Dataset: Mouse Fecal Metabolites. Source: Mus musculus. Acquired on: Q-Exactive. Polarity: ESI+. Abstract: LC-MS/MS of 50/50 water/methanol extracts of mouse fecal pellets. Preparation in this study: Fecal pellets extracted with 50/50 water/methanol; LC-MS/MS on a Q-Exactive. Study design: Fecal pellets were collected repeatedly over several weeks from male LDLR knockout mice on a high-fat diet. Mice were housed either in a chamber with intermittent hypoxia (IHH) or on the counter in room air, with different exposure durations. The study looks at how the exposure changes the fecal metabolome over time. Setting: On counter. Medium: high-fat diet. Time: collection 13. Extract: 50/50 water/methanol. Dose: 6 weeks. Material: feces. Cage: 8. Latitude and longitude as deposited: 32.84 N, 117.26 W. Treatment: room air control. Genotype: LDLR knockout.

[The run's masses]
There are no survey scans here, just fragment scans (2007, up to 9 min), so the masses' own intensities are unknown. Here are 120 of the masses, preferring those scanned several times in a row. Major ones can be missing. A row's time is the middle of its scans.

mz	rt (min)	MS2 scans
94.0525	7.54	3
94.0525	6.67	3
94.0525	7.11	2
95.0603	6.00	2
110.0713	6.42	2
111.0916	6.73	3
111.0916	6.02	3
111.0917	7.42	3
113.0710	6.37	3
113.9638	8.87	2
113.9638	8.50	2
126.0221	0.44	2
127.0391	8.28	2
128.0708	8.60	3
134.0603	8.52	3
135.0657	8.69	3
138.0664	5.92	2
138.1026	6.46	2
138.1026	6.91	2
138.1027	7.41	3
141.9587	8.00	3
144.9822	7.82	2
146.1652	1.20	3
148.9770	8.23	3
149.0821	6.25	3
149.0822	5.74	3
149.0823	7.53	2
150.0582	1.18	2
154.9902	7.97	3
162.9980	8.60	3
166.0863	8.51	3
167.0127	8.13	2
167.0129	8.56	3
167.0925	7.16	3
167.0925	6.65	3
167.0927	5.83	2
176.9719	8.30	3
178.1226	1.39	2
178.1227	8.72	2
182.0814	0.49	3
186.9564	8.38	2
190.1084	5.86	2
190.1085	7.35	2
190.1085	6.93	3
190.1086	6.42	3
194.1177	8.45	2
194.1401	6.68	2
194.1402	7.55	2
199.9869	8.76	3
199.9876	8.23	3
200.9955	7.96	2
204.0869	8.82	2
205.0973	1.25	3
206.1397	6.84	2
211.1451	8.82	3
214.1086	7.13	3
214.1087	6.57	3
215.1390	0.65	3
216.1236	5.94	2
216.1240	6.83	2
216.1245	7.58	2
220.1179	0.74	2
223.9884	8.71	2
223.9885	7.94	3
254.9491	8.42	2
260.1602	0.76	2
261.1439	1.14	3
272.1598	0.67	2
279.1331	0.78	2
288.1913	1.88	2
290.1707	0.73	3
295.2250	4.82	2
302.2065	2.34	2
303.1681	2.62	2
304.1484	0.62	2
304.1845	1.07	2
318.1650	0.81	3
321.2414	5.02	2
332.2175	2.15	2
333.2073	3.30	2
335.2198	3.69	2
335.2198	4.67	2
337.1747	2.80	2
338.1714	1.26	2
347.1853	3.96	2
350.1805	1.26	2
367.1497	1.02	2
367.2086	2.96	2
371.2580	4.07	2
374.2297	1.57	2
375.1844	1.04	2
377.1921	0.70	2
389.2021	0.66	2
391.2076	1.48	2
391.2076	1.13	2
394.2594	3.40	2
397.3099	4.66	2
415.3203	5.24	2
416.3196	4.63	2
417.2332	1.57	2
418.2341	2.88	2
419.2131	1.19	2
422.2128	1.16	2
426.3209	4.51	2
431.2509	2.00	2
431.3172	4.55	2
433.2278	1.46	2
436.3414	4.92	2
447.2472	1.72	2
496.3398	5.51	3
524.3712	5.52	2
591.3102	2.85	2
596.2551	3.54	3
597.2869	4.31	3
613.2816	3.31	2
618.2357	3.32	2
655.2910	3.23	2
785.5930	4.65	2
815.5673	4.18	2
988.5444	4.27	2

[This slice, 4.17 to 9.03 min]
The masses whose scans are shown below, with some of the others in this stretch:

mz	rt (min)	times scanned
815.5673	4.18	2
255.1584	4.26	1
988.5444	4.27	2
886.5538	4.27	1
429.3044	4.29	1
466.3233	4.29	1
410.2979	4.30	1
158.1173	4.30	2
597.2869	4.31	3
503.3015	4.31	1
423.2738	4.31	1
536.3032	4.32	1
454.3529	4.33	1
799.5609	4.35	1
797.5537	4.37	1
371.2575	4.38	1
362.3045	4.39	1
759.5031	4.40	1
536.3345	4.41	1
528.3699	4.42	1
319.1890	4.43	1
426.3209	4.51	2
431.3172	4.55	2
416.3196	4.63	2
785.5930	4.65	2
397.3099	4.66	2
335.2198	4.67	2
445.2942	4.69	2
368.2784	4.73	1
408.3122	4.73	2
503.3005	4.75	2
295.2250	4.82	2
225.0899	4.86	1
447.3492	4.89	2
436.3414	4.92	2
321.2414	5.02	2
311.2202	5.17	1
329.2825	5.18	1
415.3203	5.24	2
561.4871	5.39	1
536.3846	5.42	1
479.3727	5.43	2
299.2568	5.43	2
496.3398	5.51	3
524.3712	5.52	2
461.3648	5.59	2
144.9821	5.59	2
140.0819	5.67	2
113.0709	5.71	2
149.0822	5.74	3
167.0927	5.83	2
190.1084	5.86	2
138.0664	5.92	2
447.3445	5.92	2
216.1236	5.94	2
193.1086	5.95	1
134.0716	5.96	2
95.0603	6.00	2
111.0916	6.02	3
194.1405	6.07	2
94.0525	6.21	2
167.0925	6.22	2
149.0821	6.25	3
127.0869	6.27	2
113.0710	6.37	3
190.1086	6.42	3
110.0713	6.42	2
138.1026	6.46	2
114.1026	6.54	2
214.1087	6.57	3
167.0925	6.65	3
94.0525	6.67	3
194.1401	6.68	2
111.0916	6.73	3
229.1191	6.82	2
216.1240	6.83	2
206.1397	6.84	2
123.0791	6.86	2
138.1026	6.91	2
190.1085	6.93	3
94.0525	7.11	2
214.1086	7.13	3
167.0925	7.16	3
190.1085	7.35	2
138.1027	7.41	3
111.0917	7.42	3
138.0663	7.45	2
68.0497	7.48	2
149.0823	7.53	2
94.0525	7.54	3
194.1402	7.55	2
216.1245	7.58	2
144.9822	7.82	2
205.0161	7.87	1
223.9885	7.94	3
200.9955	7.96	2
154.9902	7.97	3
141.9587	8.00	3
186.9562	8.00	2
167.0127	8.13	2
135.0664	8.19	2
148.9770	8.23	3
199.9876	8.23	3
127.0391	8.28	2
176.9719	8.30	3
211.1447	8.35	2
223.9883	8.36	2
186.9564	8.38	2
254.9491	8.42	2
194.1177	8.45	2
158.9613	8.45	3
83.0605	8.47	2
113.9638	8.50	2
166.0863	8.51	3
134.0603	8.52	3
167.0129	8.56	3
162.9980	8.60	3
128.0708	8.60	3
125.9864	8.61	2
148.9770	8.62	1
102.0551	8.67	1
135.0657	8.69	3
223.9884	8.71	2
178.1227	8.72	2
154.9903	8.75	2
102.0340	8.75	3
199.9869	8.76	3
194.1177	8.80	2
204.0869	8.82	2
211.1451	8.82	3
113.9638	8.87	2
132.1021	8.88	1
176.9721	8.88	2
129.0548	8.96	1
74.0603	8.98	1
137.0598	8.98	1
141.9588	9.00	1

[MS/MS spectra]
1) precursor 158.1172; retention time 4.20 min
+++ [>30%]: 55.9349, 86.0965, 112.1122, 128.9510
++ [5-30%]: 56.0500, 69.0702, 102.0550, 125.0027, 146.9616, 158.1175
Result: Neutral losses: CH2O2 to 112.1122, C4H8 to 102.0550. Peaks explained: 112.1122 C7H14N+, 86.0965 C5H12N+. Likely formula C8H15NO2 ([M+H]+, ion C8H16NO2+).

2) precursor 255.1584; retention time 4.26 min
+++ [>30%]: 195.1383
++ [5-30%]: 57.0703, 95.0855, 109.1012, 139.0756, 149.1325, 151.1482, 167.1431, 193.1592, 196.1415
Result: Neutral losses: C2H4O2 to 195.1383, C6H10O4 to 109.1012. Fragments: 195.1383 C12H19O2+, 149.1325 C11H17+, 139.0756 C8H11O2+, 109.1012 C8H13+. Likely formula C14H22O4 ([M+H]+, ion C14H23O4+).

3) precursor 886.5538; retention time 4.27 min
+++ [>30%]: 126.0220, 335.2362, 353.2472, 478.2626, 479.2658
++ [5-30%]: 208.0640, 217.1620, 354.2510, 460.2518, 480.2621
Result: Not annotated.

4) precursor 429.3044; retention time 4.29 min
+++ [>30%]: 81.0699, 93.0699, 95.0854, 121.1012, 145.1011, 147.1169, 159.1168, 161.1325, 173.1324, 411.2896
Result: Tentative composition C21H41N4O5+. The call may need more than this one scan.

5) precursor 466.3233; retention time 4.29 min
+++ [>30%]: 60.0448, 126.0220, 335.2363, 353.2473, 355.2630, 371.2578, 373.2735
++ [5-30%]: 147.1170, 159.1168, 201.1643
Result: Small ions: 159.1168 C12H15+, 147.1170 C11H15+, 60.0448 C2H6NO+.

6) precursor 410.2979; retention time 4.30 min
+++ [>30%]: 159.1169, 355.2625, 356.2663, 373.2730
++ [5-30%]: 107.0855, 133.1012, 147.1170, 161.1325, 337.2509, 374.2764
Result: Neutral losses: 2 H2O to 374.2764, 3 H2O to 356.2663. [M+H]+ of C24H40O5; probably Muricholic acid, CC(CCC(=O)O)C1CCC2C3C(O)C(O)C4CC(O)CCC4(C)C3CCC12C or a near isomer. The selected precursor is its M+1 isotope peak.

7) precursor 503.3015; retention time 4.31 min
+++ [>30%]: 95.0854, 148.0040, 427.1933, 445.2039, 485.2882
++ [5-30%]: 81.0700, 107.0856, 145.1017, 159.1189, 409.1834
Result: Small ions: 145.1017 C11H13+, 107.0856 C8H11+, 95.0854 C7H11+, 81.0700 C6H9+.

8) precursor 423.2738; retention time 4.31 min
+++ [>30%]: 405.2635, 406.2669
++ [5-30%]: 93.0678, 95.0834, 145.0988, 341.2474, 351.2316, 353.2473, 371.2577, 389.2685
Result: Neutral losses: H2O to 405.2635. The ion is C24H39O6+. This ion alone may not settle the call.

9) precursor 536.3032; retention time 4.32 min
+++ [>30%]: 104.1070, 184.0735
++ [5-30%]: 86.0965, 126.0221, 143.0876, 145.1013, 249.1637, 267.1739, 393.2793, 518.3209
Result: Small ions: 145.1013 C11H13+, 104.1070 C5H14NO+, 86.0965 C5H12N+. Possible markers: 104.1070 (choline).

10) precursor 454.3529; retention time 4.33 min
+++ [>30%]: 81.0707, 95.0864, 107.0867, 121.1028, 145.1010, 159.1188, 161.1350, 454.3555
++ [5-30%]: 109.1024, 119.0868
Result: The ion is C26H48NO5+. This scan alone may not settle the call.

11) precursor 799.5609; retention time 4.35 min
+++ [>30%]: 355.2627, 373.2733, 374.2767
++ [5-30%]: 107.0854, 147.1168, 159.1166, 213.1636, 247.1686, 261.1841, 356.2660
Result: Small ions: 159.1166 C12H15+, 147.1168 C11H15+, 107.0854 C8H11+.

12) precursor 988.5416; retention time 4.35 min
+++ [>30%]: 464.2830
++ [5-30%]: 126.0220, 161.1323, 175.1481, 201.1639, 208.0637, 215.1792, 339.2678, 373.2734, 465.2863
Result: Small ions: 161.1323 C12H17+.

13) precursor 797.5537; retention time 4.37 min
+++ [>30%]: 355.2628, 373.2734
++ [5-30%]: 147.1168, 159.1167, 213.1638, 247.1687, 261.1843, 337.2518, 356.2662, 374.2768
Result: Small ions: 159.1167 C12H15+, 147.1168 C11H15+.

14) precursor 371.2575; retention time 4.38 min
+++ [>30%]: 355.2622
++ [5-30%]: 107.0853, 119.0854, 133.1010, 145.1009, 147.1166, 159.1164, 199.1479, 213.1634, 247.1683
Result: Fragment formulas: 213.1634 C16H21+, 159.1164 C12H15+, 147.1166 C11H15+, 145.1009 C11H13+, 119.0854 C9H11+, 107.0853 C8H11+. The ion is C24H35O3+.

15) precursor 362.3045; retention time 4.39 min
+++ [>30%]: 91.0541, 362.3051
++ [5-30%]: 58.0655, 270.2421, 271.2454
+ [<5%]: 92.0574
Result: Fragments: 270.2421 C16H32NO2+, 91.0541 C7H7+. [M]+ of C23H40NO2; probably C[N+](C)(CCCCCCCCCCCCCC(=O)O)Cc1ccccc1 or a near isomer.

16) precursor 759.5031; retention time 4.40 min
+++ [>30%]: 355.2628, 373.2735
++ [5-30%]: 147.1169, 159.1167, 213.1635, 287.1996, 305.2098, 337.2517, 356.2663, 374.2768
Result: Small ions: 159.1167 C12H15+, 147.1169 C11H15+.

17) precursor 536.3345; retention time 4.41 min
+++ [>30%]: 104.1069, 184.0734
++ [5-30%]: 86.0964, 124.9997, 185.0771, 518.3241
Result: Neutral losses: H2O to 518.3241. Fragment formulas: 518.3241 C26H49NO7P+, 184.0734 C5H15NO4P+, 104.1069 C5H14NO+, 86.0964 C5H12N+. Tentatively the lipid LPC 18:2;O (C26H50NO8P, [M+H]+).

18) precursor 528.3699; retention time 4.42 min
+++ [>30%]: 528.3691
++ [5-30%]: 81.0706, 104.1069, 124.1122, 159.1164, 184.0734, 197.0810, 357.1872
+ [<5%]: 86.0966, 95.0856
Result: Small ions: 159.1164 C12H15+, 124.1122 C8H14N+, 104.1069 C5H14NO+, 95.0856 C7H11+, 81.0706 C6H9+. Possible markers: 104.1069 (choline).

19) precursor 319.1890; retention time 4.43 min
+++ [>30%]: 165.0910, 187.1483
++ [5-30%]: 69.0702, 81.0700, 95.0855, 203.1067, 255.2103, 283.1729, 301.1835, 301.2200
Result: Neutral losses: C5H8O4 to 187.1483. Likely formula C19H26O4 ([M+H]+, ion C19H27O4+). This scan alone may not settle the call.
Ranked candidates for C19H26O4 [M+H]+:
- Cc1c(C)c2c(c(C)c1O)C=CC(C)(CCCC(C)C(=O)O)O2 (in silico) (10%)
- none of these (90%)

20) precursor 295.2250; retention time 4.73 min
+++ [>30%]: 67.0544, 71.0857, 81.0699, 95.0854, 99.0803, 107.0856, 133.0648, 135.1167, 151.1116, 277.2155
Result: Peaks explained: 95.0854 C7H11+, 81.0699 C6H9+. The ion is C18H31O3+.

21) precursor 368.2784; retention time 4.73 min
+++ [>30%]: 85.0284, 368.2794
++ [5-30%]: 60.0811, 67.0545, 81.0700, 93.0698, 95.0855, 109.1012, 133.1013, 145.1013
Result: Assigned product ions: 95.0855 C7H11+, 85.0284 C4H5O2+, 81.0700 C6H9+, 60.0811 C3H10N+. The ion is C21H38NO4+.

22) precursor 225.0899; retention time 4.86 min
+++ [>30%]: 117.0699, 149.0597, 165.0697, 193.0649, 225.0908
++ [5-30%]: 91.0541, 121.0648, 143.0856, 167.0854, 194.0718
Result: Neutral losses: CH4O to 193.0649, C2H4O2 to 165.0697. Fragment formulas: 149.0597 C9H9O2+, 117.0699 C9H9+. Tentative composition C15H13O2+.

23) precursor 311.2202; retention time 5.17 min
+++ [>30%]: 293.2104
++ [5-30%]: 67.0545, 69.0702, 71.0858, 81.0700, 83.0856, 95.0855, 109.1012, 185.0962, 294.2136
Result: Assigned product ions: 293.2104 C18H29O3+, 95.0855 C7H11+, 81.0700 C6H9+. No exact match. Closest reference: 8-hydroxy-8-(3-octyloxiran-2-yl)octanoic acid, CCCCCCCCC1OC1C(O)CCCCCCC(=O)O ([M+H-H2O]+ 297.2424), shifted by +13.9793 (+O -H2). That gives C18H31O4+. The link is tentative.

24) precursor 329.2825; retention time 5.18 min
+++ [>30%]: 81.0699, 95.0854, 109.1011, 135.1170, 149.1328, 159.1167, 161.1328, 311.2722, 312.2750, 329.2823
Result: Fragment formulas: 311.2722 C23H35+, 159.1167 C12H15+, 95.0854 C7H11+, 81.0699 C6H9+. The ion is C23H37O+.
Ranked candidates for C23H36O [M+H]+:
- CCC(C)C1CCC2C3=CC=C4CC(O)CCC4(C)C3CCC21C (13%)
- none of these (87%)

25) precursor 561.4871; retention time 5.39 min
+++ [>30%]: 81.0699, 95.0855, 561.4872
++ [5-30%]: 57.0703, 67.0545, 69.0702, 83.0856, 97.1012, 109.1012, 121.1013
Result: Fragment formulas: 109.1012 C8H13+, 95.0855 C7H11+, 81.0699 C6H9+. The ion is C36H65O4+.

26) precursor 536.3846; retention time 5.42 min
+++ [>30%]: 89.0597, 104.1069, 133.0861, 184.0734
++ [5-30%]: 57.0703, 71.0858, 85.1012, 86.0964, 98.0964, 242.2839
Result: Small ions: 104.1069 C5H14NO+, 89.0597 C4H9O2+, 86.0964 C5H12N+, 71.0858 C5H11+, 57.0703 C4H9+. Possible markers: 104.1069 (choline), 89.0597 (polyethylene glycol unit).

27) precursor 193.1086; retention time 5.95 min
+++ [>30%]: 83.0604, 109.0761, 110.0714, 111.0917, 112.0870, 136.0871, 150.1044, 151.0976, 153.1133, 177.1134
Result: The ion is C9H13N4O+. This ion alone may not settle the call.

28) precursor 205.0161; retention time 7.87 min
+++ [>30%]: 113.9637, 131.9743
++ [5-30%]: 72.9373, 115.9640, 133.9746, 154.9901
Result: Likely inorganic or metal-containing ion.

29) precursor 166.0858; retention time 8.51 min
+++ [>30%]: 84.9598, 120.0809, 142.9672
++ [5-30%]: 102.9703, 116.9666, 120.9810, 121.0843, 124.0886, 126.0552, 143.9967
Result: Neutral losses: CH2O2 to 120.0809. Assigned product ions: 126.0552 C6H8NO2+, 120.0809 C8H10N+. The ion is C9H12NO2+. Much of the strong signal is not assigned to this ion.

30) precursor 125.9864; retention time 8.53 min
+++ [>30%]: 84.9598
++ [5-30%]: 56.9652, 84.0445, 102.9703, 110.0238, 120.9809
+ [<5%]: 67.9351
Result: Reads as calcium adduct ion (CaC3H4NO2+).

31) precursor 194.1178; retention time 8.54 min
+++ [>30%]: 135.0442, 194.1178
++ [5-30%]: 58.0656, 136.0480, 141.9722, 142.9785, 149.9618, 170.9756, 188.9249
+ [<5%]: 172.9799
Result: Neutral losses: C3H9N to 135.0442. Fragments: 135.0442 C8H7O2+, 58.0656 C3H8N+. Tentative composition C11H16NO2+.
Ranked candidates for C11H16NO2 [M]+:
- (3-carboxyphenyl)methyl-trimethylazanium, C[N+](C)(C)Cc1cccc(C(=O)O)c1 (28%)
- (4-carboxyphenyl)methyl-trimethylazanium, C[N+](C)(C)Cc1ccc(C(=O)O)cc1 (5%)
- none of these (67%)

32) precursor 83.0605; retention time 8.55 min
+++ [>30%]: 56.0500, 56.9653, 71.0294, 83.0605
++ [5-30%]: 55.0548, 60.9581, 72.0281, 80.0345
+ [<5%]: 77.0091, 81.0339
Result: Neutral losses: HCN to 56.0500. Tentative composition C4H7N2+. This ion alone may not settle the call.

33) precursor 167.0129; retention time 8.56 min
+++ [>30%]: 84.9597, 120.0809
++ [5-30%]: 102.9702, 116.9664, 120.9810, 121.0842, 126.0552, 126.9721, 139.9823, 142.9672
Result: Likely inorganic or metal-containing ion. This scan alone may not settle the call.

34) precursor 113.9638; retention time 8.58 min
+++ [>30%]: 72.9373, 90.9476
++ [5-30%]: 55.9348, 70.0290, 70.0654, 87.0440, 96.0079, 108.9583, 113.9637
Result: Reads as iron adduct ion (FeC2H4NO+).

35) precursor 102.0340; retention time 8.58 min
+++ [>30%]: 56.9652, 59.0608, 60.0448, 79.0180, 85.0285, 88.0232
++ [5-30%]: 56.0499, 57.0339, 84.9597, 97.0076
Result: Unassigned.

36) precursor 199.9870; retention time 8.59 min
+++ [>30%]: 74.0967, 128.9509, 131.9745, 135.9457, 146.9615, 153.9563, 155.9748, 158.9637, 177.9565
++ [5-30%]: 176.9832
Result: Likely inorganic or metal-containing ion.

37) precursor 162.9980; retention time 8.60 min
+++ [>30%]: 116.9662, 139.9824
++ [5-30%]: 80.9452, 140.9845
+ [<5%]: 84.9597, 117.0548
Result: Likely inorganic or metal-containing ion.

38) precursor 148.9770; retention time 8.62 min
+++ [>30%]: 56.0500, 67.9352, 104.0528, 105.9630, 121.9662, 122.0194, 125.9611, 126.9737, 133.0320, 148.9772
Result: Likely inorganic or metal-containing ion. This scan alone may not settle the call.

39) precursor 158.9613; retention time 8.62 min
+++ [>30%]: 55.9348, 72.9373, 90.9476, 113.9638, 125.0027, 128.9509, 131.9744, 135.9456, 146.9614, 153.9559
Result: Likely salt cluster ion.

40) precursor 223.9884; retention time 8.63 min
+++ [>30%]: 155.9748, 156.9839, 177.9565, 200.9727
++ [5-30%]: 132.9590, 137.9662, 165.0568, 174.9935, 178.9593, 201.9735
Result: Likely inorganic or metal-containing ion.

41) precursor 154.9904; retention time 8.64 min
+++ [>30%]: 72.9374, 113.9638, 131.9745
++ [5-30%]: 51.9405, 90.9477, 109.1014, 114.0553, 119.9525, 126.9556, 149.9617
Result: Likely inorganic or metal-containing ion.

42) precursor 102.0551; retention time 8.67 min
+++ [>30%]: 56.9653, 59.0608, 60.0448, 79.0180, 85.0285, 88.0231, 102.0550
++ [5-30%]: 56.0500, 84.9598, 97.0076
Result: Neutral losses: NH3 to 85.0285, C2H2O to 60.0448, CH2O2 to 56.0500. Peaks explained: 85.0285 C4H5O2+, 60.0448 C2H6NO+, 56.0500 C3H6N+. The ion is C4H8NO2+.

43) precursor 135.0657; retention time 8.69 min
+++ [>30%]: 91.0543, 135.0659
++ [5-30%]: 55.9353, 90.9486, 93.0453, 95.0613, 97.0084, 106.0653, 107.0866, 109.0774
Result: Tentative composition C6H7N4+. This scan alone may not settle the call.

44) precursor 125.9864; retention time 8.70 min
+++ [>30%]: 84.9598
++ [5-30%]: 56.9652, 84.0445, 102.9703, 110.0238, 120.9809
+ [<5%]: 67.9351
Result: Reads as calcium adduct ion (CaC3H4NO2+).

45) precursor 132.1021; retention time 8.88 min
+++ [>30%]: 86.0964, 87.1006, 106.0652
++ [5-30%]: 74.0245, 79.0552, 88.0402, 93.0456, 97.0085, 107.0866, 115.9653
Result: Neutral losses: CH2O2 to 86.0964. Likely formula C6H13NO2 ([M+H]+, ion C6H14NO2+). Much of the strong signal is not assigned to this ion.

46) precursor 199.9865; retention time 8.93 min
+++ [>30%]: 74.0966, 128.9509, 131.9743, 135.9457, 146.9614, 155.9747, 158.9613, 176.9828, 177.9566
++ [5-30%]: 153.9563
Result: Likely inorganic or metal-containing ion.

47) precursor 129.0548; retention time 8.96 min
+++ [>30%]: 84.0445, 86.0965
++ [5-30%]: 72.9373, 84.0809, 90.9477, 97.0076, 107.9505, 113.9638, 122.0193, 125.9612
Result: Small ions: 84.0445 C4H6NO+. Possible markers: 84.0445 (glutamate or glutamine fragment).

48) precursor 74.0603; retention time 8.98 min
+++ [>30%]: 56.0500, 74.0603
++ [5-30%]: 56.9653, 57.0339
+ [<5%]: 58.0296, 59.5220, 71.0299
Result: Neutral losses: NH3 to 57.0339, H2O to 56.0500. Peaks explained: 58.0296 C2H4NO+, 57.0339 C3H5O+, 56.0500 C3H6N+. Likely formula C3H7NO ([M+H]+, ion C3H8NO+).
Ranked candidates for C3H7NO [M+H]+:
- Aminoacetone, CC(=O)CN (26%)
- Propanamide, CCC(N)=O (4%)
- 3-Aminopropanal, NCCC=O (3%)
- none of these (67%)

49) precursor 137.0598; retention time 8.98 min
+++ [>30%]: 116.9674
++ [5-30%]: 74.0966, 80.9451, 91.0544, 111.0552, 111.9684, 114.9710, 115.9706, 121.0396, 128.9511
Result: Neutral losses: CH2O2 to 91.0544. Tentative composition C8H9O2+. This scan alone may not settle the call. Much of the strong signal is not assigned to this ion.

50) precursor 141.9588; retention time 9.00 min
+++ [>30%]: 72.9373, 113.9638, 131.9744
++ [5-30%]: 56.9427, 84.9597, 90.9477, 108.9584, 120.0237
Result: Likely inorganic or metal-containing ion.

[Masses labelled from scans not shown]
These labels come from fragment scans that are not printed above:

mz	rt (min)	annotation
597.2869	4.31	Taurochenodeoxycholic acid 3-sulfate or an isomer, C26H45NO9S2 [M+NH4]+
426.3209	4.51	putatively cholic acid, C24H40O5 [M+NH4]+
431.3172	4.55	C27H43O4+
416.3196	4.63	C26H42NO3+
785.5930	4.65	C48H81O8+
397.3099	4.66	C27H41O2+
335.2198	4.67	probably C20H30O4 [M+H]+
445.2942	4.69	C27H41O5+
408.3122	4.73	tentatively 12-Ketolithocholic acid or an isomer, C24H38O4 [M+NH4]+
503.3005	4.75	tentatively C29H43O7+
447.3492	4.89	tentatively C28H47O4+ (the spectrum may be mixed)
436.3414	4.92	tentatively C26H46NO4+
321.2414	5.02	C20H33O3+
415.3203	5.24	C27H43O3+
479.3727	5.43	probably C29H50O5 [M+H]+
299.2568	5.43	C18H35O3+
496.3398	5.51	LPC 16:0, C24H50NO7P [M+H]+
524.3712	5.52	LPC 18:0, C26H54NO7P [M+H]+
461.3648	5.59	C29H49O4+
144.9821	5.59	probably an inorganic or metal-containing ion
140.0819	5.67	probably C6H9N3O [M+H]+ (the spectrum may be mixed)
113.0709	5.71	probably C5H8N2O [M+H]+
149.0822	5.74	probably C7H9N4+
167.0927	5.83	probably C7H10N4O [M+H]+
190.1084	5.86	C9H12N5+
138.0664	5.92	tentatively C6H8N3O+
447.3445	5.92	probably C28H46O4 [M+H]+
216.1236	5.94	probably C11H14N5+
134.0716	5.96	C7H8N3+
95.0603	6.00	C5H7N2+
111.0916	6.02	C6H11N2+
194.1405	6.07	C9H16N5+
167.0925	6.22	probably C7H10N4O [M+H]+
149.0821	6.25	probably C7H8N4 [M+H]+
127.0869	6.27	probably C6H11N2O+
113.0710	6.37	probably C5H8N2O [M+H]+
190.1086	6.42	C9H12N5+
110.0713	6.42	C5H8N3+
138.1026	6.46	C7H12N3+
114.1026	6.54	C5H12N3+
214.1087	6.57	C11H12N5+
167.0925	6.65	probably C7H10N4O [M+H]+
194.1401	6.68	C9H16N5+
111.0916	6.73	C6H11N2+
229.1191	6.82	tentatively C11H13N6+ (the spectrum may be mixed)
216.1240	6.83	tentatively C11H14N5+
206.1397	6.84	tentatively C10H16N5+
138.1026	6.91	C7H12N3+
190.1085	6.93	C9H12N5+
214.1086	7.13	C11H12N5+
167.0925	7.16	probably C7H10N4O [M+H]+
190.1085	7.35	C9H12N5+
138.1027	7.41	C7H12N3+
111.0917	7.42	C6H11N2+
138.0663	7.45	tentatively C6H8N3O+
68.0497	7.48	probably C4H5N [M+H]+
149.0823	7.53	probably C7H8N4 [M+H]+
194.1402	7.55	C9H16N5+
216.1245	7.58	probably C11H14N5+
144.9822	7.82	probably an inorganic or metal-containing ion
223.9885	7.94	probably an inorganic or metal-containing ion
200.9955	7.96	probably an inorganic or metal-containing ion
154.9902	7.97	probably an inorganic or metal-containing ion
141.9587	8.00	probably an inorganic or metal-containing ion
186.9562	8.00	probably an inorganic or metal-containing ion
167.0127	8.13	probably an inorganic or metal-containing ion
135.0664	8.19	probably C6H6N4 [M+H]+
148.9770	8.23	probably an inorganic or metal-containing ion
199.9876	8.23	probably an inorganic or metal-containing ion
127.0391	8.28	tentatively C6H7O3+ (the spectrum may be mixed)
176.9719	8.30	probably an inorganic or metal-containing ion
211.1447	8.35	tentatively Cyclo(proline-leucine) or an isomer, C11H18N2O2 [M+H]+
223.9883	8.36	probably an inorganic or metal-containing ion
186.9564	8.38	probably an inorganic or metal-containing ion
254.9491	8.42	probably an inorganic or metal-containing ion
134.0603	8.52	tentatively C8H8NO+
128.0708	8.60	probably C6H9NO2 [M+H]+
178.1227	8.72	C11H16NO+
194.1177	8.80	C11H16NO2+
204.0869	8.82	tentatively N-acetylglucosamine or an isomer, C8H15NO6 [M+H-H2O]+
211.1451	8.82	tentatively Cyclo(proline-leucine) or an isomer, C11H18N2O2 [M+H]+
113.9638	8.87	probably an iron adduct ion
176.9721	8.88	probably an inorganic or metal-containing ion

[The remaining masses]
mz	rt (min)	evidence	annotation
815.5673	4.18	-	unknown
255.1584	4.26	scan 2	probably C14H22O4 [M+H]+
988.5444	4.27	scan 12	unknown
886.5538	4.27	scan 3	unknown
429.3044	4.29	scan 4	tentatively C21H41N4O5+
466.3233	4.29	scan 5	unknown
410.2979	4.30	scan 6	perhaps an isotope peak of C24H41O5+
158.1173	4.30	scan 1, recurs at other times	probably C8H15NO2 [M+H]+ (perhaps background, or a peak's tail)
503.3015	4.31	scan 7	unknown
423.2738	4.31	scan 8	probably C24H39O6+
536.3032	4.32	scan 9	unknown
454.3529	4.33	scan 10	probably C26H48NO5+
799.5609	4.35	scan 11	unknown
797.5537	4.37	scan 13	unknown
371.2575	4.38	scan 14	C24H35O3+
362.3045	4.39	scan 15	likely C[N+](C)(CCCCCCCCCCCCCC(=O)O)Cc1ccccc1 or an isomer, C23H40NO2 [M]+
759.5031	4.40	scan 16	unknown
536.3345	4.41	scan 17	tentatively LPC 18:2;O, C26H50NO8P [M+H]+
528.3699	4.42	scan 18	unknown
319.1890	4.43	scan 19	probably C19H26O4 [M+H]+
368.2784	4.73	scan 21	C21H38NO4+
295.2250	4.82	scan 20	C18H31O3+
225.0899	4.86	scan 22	tentatively C15H13O2+
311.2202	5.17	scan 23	C18H31O4+
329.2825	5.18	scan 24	C23H37O+
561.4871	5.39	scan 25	C36H65O4+
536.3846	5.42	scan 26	unknown
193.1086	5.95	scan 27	probably C9H13N4O+
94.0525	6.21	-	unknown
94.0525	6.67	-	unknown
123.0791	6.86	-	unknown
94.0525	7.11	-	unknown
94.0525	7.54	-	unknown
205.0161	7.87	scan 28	probably an inorganic or metal-containing ion
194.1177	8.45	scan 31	tentatively C11H16NO2+
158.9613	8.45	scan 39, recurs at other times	probably a salt cluster ion (perhaps background, or a peak's tail)
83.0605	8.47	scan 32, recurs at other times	tentatively C4H7N2+ (perhaps background, or a peak's tail)
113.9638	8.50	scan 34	probably an iron adduct ion
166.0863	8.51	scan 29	probably C9H12NO2+ (the spectrum may be mixed)
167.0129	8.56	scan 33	probably an inorganic or metal-containing ion
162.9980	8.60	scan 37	probably an inorganic or metal-containing ion
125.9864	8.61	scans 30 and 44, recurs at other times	probably a calcium adduct ion (perhaps background, or a peak's tail)
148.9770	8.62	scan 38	probably an inorganic or metal-containing ion
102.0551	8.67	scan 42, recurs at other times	probably C4H8NO2+ (perhaps background, or a peak's tail)
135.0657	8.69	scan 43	tentatively C6H7N4+
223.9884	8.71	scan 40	probably an inorganic or metal-containing ion
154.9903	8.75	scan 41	probably an inorganic or metal-containing ion
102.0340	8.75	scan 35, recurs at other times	unknown (perhaps background, or a peak's tail)
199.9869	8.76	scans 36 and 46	probably an inorganic or metal-containing ion
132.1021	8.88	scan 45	probably C6H13NO2 [M+H]+ (the spectrum may be mixed)
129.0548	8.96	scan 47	unknown
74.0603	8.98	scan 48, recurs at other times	probably C3H7NO [M+H]+ (perhaps background, or a peak's tail)
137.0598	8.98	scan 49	tentatively C8H9O2+ (the spectrum may be mixed)
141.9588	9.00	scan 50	probably an inorganic or metal-containing ion